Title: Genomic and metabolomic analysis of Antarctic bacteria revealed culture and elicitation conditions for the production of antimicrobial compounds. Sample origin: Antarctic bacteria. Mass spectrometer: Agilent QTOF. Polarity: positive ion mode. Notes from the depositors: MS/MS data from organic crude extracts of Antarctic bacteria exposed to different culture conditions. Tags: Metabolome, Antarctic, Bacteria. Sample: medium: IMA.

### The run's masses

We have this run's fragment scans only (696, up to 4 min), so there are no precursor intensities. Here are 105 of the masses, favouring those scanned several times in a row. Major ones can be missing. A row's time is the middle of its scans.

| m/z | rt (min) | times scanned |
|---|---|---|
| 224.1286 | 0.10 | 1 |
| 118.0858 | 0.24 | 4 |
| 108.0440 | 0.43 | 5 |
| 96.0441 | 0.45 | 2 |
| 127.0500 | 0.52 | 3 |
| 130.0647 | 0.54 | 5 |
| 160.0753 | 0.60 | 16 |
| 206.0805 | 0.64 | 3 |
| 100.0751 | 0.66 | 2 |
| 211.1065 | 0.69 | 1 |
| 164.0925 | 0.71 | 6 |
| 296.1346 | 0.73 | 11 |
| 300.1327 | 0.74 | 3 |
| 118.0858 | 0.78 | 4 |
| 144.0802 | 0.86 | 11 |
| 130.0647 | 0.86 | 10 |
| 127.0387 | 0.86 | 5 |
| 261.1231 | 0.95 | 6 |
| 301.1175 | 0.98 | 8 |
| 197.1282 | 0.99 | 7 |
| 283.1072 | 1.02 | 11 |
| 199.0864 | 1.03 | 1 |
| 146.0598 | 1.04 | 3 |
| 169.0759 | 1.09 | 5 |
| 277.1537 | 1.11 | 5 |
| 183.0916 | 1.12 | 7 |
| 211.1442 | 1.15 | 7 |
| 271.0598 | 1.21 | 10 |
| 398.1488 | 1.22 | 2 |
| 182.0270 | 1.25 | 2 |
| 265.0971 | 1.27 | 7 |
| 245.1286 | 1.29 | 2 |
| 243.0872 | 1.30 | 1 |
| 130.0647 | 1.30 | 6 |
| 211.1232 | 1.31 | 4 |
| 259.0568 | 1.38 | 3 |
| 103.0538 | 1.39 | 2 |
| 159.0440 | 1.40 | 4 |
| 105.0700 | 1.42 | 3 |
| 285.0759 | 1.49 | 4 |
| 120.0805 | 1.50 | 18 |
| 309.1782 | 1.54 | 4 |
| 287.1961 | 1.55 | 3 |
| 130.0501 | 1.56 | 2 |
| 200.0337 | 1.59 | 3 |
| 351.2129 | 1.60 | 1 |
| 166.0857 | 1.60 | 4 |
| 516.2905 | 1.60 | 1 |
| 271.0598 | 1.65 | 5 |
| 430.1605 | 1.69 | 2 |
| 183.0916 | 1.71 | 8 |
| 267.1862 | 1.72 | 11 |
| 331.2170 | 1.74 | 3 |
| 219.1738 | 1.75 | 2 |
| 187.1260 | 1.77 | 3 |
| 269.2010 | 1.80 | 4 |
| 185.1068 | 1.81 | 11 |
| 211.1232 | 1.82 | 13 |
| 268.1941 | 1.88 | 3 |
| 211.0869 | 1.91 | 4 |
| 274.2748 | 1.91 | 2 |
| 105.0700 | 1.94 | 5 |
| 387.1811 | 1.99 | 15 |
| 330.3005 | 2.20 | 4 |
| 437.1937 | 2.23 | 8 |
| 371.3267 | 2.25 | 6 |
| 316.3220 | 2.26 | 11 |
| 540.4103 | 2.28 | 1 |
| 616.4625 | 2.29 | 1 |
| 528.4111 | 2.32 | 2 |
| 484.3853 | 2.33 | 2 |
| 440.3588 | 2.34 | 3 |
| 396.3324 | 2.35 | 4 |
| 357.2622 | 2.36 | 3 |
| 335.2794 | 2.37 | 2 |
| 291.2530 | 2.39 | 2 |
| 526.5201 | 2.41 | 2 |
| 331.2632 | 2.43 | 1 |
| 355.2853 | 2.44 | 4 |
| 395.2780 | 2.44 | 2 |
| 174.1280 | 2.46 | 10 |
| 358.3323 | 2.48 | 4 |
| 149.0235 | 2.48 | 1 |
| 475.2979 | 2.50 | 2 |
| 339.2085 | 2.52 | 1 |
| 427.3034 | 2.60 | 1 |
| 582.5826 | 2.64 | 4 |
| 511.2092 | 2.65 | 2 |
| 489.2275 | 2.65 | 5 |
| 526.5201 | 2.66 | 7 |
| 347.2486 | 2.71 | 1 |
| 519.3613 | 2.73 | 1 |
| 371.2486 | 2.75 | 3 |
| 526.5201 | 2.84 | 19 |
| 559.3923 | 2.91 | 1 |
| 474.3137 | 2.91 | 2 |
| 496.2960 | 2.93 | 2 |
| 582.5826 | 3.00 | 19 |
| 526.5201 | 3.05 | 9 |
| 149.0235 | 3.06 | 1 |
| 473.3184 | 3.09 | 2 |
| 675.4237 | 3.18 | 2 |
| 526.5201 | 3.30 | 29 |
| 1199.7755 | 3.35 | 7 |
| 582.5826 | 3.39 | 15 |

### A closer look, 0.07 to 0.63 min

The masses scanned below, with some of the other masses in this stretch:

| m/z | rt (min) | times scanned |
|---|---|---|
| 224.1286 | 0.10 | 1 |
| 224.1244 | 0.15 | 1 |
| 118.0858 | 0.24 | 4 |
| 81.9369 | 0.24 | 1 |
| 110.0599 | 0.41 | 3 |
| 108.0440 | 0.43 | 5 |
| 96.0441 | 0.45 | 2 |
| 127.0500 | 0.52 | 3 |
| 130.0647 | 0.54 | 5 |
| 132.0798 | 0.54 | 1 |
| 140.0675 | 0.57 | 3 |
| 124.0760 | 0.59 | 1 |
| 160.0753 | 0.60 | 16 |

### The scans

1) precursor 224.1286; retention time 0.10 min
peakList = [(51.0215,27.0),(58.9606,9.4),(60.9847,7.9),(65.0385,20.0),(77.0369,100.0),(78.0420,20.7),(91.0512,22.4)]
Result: Ion formula probably C12H18NO3+. This scan alone may not settle the call.

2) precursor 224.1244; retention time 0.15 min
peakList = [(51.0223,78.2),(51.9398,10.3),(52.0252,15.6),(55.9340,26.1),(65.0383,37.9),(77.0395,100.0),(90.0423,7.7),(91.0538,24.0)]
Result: Formula candidates: C8H22N3S2+ 0.09.

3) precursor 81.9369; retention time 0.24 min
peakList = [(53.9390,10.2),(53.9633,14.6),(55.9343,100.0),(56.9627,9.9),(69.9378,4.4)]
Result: Likely inorganic or metal-containing ion.

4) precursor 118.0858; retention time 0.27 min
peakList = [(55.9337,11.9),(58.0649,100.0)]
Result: Precursor loses C2H4O2 to 58.0649. The ion is C5H12NO2+.

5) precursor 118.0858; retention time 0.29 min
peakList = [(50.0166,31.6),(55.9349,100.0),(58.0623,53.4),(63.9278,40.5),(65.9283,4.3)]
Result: Ion formula probably C5H12NO2+. Some main peaks are unassigned, so the spectrum may be mixed.

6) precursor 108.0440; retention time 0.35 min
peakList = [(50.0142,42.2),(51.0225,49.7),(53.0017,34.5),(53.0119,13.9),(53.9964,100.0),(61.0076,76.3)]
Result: The ion is C6H6NO+. This scan alone may not settle the call.

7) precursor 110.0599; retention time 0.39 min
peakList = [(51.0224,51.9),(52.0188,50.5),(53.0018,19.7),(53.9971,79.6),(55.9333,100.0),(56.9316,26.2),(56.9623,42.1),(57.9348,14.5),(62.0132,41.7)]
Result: Precursor loses C4H8 to 53.9971. C6H8NO+; most likely C6H7NO as [M+H]+. No structure assigned. Some main peaks are unassigned, so the spectrum may be mixed.

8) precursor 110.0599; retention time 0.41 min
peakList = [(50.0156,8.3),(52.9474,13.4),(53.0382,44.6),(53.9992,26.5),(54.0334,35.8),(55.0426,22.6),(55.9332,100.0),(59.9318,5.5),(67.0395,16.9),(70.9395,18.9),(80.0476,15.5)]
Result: C6H8NO+; most likely C6H7NO as [M+H]+. No structure assigned. Some main peaks are unassigned, so the spectrum may be mixed.

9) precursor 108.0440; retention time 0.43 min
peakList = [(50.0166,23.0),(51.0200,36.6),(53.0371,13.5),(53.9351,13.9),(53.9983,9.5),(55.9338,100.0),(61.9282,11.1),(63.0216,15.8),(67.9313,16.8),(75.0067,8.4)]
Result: Precursor loses CH3NO to 63.0216. The ion is C6H6NO+. This scan alone may not settle the call. Some main peaks are unassigned, so the spectrum may be mixed.

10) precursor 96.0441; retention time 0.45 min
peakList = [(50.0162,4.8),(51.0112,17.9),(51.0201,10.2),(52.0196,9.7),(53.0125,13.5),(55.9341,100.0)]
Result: Ion formula probably C5H6NO+. Some main peaks are unassigned, so the spectrum may be mixed.

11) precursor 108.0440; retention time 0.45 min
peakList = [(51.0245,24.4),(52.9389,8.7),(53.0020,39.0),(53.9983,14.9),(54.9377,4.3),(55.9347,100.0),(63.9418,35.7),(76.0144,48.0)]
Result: Ion formula probably C6H6NO+. Some main peaks are unassigned, so the spectrum may be mixed.

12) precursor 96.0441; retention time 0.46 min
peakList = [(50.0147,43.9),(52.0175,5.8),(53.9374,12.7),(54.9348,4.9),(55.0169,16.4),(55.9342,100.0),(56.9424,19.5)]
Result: Ion formula probably C5H6NO+. Some main peaks are unassigned, so the spectrum may be mixed.

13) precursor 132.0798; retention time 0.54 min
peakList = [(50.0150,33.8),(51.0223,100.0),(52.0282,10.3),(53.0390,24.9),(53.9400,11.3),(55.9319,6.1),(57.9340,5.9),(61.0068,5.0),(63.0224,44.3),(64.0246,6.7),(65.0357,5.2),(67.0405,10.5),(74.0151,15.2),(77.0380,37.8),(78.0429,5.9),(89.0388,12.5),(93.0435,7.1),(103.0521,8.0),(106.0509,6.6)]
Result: The ion is C9H10N+. This scan alone may not settle the call.

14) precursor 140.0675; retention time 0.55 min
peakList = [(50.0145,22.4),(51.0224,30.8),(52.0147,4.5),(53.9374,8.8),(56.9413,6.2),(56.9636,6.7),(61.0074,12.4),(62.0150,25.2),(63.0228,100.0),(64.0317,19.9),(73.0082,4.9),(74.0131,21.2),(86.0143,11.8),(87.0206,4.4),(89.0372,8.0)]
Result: C5H11NNaO2+; most likely C5H11NO2 as [M+Na]+. No structure assigned. This ion alone may not settle the call.

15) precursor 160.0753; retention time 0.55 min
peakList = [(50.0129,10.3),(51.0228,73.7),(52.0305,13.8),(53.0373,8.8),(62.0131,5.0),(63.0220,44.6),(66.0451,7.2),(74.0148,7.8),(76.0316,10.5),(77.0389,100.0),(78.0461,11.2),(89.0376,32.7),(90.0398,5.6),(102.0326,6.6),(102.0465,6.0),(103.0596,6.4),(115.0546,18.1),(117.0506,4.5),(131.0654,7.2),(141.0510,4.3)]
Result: The ion is C10H10NO+.

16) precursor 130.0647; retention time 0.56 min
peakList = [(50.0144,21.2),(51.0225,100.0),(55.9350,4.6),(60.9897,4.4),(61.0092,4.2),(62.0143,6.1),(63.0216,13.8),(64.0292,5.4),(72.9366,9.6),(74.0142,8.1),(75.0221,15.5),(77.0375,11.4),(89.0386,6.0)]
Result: Formula C9H7N, ion [M+H]+. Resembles Quinoline (c1ccc2ncccc2c1) but not peak for peak; possibly an isomer. Belongs to Organoheterocyclic compounds > Quinolines and derivatives.

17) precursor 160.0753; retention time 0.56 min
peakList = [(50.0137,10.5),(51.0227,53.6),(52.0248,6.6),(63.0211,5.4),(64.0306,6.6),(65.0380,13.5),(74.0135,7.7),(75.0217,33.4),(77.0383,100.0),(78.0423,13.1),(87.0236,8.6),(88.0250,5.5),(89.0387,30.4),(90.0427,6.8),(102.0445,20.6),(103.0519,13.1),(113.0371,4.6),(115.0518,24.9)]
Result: The ion is C10H10NO+.

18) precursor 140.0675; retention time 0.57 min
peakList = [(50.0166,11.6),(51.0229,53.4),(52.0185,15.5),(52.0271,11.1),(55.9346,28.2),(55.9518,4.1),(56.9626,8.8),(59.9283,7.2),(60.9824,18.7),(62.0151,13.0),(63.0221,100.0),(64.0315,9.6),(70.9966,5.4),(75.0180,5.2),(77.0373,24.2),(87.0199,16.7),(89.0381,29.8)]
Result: C5H11NNaO2+; most likely C5H11NO2 as [M+Na]+. No structure assigned. Likely class: Carboxylic acids and derivatives. This ion alone may not settle the call.

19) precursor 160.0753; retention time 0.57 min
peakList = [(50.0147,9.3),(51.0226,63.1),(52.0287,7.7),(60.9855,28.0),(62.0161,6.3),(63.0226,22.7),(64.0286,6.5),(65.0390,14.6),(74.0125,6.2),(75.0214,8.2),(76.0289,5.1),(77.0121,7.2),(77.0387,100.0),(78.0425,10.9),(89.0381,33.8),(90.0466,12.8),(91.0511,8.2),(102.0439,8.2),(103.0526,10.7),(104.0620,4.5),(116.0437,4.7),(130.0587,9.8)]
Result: The ion is C10H10NO+.

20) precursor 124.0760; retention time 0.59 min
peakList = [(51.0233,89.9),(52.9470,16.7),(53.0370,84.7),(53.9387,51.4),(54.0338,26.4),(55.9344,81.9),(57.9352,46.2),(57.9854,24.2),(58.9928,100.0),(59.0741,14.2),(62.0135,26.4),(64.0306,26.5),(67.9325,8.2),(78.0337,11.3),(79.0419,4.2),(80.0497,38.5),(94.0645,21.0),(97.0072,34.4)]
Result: Precursor loses CH2O to 94.0645, C2H6O to 78.0337. The ion is C7H10NO+. This scan alone may not settle the call. Some main peaks are unassigned, so the spectrum may be mixed.

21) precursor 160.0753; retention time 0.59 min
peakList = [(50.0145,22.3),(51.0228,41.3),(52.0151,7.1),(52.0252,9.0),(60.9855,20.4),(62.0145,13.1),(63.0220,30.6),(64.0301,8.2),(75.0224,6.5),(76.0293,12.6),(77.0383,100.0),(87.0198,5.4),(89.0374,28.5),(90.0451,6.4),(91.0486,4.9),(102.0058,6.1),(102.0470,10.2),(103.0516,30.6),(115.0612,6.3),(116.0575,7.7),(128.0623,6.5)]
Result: The ion is C10H10NO+.

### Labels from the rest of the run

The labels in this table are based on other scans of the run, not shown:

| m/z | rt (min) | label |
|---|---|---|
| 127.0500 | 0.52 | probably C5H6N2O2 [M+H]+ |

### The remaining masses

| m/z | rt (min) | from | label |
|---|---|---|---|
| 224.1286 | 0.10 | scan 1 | tentatively C12H18NO3+ |
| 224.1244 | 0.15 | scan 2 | no label |
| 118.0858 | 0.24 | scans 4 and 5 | C5H12NO2+ |
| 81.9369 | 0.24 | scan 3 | probably an inorganic or metal-containing ion |
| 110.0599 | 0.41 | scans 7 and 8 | probably C6H7NO [M+H]+ (the spectrum may be mixed) |
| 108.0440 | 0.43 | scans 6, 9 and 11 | probably C6H6NO+ |
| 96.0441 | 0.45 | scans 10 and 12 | tentatively C5H6NO+ (the spectrum may be mixed) |
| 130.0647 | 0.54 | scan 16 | tentatively Quinoline or an isomer, C9H7N [M+H]+ |
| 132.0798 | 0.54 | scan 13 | probably C9H10N+ |
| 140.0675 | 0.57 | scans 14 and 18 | probably C5H11NO2 [M+Na]+ |
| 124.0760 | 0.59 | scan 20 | probably C7H10NO+ (the spectrum may be mixed) |
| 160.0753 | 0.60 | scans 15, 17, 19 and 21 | C10H10NO+ |